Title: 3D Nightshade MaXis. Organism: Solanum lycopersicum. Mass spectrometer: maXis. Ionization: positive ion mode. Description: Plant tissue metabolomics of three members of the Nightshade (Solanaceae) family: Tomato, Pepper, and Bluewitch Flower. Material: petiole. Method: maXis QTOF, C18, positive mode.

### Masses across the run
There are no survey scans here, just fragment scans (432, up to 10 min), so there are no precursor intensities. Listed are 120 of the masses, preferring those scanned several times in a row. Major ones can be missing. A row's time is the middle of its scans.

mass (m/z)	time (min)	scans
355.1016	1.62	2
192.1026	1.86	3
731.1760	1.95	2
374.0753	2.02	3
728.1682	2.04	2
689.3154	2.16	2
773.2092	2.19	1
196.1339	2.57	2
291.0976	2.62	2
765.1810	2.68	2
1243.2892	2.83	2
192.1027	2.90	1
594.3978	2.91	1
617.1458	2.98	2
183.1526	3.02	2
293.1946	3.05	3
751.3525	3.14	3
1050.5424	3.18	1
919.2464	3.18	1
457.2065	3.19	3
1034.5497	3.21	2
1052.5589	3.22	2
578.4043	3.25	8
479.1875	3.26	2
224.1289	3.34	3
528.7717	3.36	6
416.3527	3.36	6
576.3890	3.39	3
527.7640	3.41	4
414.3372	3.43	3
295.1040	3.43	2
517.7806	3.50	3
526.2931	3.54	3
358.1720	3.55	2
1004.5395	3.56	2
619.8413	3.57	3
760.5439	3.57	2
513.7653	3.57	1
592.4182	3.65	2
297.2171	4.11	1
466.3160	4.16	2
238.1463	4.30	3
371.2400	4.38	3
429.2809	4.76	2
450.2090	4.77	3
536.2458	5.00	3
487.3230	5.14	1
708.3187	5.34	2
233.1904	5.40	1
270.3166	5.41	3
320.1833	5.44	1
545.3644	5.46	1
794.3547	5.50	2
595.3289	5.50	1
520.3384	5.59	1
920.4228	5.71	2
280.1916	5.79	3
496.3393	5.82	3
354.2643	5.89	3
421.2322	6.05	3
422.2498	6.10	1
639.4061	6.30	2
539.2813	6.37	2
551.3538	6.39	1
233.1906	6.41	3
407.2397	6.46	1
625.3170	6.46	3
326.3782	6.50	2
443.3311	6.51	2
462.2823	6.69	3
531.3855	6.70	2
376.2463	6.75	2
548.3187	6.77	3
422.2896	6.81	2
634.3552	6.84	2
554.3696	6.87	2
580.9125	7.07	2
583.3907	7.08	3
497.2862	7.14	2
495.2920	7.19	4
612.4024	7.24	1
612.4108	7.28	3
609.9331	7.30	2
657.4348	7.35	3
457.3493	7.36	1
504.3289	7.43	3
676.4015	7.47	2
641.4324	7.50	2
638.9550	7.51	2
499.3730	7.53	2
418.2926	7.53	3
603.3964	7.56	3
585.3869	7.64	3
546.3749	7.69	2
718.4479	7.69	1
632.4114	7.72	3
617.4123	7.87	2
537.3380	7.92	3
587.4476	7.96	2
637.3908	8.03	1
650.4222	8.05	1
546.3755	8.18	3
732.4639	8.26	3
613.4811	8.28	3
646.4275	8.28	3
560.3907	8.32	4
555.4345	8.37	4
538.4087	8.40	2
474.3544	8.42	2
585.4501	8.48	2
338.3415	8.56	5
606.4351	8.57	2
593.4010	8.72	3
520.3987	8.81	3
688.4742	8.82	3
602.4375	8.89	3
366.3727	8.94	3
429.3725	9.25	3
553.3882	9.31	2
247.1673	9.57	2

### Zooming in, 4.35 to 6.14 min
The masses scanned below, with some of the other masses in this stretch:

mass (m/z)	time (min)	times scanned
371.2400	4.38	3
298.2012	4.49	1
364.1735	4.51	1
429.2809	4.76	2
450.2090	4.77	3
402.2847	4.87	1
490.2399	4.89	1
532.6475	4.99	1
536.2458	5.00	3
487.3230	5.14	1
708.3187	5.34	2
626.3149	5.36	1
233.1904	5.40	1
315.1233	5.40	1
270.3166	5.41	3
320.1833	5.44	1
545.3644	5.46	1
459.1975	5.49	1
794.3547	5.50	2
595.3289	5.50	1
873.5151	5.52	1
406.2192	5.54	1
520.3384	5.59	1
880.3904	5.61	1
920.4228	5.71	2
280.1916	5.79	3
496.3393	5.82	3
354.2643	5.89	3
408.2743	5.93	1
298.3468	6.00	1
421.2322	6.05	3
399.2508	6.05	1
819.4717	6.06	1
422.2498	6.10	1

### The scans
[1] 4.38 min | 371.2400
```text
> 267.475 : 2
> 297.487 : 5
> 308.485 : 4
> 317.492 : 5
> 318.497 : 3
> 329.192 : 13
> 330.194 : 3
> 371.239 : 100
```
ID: Neutral losses: C3H6 to 329.192. Ion C18H36NaO6+, likely [M+Na]+ of C18H36O6; structure open.

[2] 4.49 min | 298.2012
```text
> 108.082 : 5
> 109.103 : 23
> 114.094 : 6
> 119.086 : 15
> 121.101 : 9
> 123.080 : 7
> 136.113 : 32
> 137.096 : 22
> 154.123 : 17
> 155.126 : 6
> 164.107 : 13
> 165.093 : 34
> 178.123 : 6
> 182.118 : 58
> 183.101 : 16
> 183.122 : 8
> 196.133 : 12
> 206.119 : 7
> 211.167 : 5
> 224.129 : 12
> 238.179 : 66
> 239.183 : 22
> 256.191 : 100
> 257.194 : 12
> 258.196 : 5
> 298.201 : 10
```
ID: Neutral losses: C2H2O to 256.191, C2H4O2 to 238.179. Best ion formula, uncertain: C16H28NO4+. (p = 0.81)

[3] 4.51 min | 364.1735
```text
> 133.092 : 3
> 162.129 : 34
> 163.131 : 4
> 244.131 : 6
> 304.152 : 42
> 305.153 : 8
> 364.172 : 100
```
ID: Neutral losses: C2H4O2 to 304.152. Ion C17H27NNaO6+, likely [M+Na]+ of C17H27NO6; structure open. (p = 0.70)

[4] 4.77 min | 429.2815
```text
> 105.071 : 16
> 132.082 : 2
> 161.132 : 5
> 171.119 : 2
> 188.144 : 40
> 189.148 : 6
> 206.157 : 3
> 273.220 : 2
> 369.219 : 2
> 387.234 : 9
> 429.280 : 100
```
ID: Neutral losses: C3H6 to 387.234. Small ions: 132.082 C9H10N+, 105.071 C8H9+. No formula scored well. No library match.

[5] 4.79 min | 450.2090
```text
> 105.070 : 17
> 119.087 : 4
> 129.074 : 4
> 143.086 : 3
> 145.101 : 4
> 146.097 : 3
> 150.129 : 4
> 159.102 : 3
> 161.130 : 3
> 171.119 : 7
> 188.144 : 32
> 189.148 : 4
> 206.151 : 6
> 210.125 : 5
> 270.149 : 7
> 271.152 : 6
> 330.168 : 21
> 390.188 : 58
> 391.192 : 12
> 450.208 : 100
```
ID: Neutral losses: C2H4O2 to 390.188, C6H12O6 to 270.149. Small ions: 150.129 C10H16N+. No formula scored well. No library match.

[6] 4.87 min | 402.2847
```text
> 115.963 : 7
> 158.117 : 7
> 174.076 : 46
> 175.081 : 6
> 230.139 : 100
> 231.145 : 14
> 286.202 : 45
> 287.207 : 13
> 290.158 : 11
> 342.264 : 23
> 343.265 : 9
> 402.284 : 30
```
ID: Neutral losses: C2H4O2 to 342.264. Tentative formulas, best first: C21H40NO6+ 0.68. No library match.

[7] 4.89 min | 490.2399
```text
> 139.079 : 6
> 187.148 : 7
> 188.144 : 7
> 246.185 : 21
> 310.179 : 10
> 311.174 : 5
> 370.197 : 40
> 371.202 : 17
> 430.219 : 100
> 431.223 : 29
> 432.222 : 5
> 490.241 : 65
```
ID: Neutral losses: C2H4O2 to 430.219. Ion C24H37NNaO8+, likely [M+Na]+ of C24H37NO8; structure open. (p = 0.72)

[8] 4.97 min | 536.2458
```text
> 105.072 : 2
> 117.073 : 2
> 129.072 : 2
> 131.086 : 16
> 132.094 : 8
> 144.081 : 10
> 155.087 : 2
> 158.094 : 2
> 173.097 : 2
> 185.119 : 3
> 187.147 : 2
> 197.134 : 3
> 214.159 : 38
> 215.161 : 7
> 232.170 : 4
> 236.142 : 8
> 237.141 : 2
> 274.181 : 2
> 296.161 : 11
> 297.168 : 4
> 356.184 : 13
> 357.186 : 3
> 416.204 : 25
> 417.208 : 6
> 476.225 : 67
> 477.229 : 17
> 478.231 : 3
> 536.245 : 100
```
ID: Neutral losses: C2H4O2 to 476.225, C6H12O6 to 356.184. No formula scored well. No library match.

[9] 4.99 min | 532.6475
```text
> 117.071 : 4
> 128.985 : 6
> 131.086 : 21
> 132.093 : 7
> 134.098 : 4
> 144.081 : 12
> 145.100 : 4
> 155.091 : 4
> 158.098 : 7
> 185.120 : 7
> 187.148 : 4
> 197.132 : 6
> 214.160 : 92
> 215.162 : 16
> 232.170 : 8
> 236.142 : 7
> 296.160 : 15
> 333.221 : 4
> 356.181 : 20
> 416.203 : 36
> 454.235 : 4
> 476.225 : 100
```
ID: Small ions: 158.098 C11H12N+, 131.086 C10H11+. No formula scored well. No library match.

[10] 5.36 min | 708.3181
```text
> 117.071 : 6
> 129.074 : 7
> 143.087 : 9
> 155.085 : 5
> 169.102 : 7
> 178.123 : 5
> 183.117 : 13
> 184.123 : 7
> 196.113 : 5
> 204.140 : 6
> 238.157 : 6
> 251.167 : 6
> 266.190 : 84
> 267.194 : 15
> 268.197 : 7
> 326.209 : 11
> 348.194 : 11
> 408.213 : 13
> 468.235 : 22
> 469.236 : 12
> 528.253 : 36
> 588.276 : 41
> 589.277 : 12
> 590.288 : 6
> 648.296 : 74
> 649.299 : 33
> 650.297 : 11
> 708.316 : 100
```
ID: Neutral losses: C2H4O2 to 648.296, C6H12O6 to 528.253. Small ions: 143.087 C11H11+, 117.071 C9H9+. No formula scored well. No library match.

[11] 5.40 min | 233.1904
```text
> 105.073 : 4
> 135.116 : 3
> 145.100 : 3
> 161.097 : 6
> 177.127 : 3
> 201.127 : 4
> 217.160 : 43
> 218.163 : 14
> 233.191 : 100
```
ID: Ion C16H25O+, likely [M+H]+ of C16H24O; structure open. (p = 0.73)

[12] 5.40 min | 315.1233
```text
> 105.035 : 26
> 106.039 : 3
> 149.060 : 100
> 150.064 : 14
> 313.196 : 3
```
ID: Fragments: 149.060 C9H9O2+, 105.035 C7H5O+. [M+H]+ of C18H18O5, probably Diethylene glycol dibenzoate, O=C(OCCOCCOC(=O)c1ccccc1)c1ccccc1. (p = 0.84).
Possible structures for C18H18O5 [M+H]+ (probability): Diethylene glycol dibenzoate, O=C(OCCOCCOC(=O)c1ccccc1)c1ccccc1, p=0.84; none of these, p=0.16

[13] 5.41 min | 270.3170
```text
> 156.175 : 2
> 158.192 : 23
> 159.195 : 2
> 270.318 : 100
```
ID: [M]+ of C18H40N, probably Dimethyldioctylammonium, CCCCCCCC[N+](C)(C)CCCCCCCC. (p = 0.83). Likely class: Organonitrogen compounds.
Possible structures for C18H40N [M]+ (probability): Dimethyldioctylammonium, CCCCCCCC[N+](C)(C)CCCCCCCC, p=0.83; none of these, p=0.17

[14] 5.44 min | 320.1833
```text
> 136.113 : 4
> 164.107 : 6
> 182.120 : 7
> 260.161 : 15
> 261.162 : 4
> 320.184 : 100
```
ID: Neutral losses: C2H4O2 to 260.161. Best ion formula, uncertain: C16H27NNaO4+. (p = 0.60)

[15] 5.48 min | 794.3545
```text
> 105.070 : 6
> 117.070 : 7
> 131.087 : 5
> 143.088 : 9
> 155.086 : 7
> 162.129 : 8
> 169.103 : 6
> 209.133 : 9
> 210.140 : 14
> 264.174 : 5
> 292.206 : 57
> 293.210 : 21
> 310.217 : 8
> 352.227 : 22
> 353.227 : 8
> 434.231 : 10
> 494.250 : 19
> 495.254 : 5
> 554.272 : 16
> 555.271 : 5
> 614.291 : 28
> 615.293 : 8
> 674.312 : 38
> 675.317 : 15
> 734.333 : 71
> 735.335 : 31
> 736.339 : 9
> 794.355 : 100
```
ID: Neutral losses: C2H4O2 to 734.333, C6H12O6 to 614.291. Small ions: 162.129 C11H16N+, 131.087 C10H11+. No formula scored well. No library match.

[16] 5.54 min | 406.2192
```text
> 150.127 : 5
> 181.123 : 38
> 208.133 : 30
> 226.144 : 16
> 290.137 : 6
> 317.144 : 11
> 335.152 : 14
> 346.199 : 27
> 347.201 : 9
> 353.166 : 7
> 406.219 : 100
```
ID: Neutral losses: C2H4O2 to 346.199. Fragments: 346.199 C18H29NNaO4+, 290.137 C14H21NNaO4+, 181.123 C11H17O2+. Best ion formula, uncertain: C20H33NNaO6+. (p = 0.51)

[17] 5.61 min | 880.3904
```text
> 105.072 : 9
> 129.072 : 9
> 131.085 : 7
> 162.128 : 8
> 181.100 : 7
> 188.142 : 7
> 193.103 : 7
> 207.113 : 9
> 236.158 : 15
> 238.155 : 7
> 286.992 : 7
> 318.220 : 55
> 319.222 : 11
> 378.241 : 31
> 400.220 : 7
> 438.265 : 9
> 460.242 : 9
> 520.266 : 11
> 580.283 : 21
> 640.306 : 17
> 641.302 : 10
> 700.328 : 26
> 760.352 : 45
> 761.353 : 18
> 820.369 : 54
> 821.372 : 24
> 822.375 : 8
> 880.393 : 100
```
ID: Neutral losses: C2H4O2 to 820.369, C6H12O6 to 700.328. No formula scored well. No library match.

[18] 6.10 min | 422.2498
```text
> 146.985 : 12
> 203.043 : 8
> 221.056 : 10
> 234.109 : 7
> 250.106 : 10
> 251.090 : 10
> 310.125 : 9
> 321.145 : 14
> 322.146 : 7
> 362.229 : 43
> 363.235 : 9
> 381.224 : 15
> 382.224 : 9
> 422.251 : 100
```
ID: Neutral losses: C2H4O2 to 362.229. Tentative formulas, best first: C18H36N3O8+ 0.10. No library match.

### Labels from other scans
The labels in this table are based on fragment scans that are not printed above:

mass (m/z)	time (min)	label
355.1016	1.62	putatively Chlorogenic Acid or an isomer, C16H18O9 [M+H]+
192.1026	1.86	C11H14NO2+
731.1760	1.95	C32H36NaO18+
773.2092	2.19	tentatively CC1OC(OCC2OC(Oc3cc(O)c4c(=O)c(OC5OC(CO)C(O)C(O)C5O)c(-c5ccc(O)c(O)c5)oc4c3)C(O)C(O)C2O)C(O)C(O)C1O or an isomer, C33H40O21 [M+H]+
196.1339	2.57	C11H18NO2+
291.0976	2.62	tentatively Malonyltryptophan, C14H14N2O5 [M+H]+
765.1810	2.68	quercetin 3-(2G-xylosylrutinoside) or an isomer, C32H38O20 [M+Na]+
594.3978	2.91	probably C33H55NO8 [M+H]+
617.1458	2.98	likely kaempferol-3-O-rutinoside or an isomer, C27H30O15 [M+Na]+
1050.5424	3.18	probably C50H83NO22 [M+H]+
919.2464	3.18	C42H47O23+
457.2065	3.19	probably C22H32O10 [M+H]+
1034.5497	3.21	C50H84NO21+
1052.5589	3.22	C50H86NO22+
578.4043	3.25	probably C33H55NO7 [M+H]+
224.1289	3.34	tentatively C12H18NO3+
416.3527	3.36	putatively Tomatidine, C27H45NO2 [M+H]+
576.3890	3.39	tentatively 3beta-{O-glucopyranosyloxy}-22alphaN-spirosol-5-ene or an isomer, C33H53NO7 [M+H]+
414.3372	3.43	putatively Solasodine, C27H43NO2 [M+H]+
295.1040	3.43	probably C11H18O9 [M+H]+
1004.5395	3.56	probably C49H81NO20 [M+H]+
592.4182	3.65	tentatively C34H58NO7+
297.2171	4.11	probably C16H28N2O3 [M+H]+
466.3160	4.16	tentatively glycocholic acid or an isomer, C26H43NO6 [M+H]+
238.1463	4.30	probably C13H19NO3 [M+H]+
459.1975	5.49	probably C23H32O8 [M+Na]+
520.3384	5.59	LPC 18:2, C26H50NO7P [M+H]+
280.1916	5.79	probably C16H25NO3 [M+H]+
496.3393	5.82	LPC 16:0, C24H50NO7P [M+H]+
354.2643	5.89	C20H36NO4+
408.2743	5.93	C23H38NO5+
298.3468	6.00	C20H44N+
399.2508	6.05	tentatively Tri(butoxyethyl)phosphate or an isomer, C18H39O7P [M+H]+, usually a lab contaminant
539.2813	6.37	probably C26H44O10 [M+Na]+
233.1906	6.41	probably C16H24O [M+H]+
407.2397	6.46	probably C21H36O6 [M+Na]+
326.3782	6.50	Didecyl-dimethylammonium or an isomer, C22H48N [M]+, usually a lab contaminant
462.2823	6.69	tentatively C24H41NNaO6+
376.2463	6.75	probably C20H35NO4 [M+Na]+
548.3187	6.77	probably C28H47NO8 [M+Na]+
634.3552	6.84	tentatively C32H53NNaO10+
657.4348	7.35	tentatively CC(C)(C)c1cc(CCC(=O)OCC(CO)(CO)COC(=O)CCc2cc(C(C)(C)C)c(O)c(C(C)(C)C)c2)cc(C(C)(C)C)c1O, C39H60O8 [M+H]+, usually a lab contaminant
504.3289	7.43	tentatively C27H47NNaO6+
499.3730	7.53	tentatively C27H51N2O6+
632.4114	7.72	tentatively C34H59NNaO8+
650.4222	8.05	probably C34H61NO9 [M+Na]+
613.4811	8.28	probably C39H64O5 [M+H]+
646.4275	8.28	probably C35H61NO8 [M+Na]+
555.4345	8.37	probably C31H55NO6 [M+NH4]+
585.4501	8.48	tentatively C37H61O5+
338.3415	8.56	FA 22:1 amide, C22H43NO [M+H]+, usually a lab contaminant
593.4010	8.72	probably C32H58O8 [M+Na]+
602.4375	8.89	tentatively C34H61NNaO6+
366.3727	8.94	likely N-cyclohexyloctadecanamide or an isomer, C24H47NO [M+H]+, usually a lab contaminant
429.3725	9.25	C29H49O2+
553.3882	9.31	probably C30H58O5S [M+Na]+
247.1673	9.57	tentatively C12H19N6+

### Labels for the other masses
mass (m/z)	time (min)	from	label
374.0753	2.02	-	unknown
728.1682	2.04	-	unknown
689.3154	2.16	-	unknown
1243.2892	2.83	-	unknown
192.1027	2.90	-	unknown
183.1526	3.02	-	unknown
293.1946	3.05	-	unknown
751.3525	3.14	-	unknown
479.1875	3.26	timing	probably [M+Na]+ of the molecule that gives 457.2065 (C22H32O10)
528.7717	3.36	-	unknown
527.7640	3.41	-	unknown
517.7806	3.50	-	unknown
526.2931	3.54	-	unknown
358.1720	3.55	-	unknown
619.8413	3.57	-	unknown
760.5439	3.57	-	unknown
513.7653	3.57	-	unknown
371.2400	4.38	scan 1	probably C18H36O6 [M+Na]+
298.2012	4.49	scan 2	tentatively C16H28NO4+
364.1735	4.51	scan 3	probably C17H27NO6 [M+Na]+
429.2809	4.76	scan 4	unknown
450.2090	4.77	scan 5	unknown
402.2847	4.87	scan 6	unknown
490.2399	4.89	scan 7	probably C24H37NO8 [M+Na]+
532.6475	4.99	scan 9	unknown
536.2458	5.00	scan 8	unknown
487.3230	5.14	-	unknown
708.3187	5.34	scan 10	unknown
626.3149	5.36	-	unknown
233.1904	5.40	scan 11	probably C16H24O [M+H]+
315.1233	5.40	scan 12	likely Diethylene glycol dibenzoate, C18H18O5 [M+H]+, usually a lab contaminant
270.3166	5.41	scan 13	likely Dimethyldioctylammonium, C18H40N [M]+, usually a lab contaminant
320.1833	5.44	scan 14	tentatively C16H27NNaO4+
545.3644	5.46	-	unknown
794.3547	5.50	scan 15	unknown
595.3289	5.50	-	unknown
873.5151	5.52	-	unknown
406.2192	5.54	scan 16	tentatively C20H33NNaO6+
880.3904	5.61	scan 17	unknown
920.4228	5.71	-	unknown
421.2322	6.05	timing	probably [M+Na]+ of the molecule that gives 399.2508 (tentatively Tri(butoxyethyl)phosphate or an isomer), usually a lab contaminant
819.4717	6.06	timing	probably [2M+Na]+ of the molecule that gives 399.2508 (tentatively Tri(butoxyethyl)phosphate or an isomer), usually a lab contaminant
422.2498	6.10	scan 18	unknown
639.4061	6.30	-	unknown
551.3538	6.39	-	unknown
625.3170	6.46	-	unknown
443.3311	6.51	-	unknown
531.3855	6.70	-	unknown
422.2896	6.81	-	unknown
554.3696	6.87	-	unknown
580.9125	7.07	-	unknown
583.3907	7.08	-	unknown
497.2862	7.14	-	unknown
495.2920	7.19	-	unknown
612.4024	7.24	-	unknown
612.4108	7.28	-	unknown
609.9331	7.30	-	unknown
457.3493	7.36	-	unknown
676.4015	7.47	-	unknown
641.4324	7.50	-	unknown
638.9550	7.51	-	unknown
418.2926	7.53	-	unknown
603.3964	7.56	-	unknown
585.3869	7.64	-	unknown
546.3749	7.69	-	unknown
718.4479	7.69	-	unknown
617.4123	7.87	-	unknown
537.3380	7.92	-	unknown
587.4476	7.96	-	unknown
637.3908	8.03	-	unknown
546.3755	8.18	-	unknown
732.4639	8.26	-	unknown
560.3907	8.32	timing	probably [M+Na]+ of the molecule that gives 555.4345 (C31H55NO6)
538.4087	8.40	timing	probably [M+H]+ of the molecule that gives 555.4345 (C31H55NO6)
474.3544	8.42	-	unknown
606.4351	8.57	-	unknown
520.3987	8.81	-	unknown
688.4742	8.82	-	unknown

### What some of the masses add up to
- At 3.19 min, 2 masses probably come from one molecule, C22H32O10: 457.2065 [M+H]+ and 479.1875 [M+Na]+.
- At 6.05 min, 3 masses probably come from one molecule, tentatively Tri(butoxyethyl)phosphate or an isomer (C18H39O7P), usually a lab contaminant: 399.2508 [M+H]+, 421.2322 [M+Na]+ and 819.4717 [2M+Na]+.
- At 8.37 min, 3 masses probably come from one molecule, C31H55NO6: 555.4345 [M+NH4]+, 538.4087 [M+H]+ and 560.3907 [M+Na]+.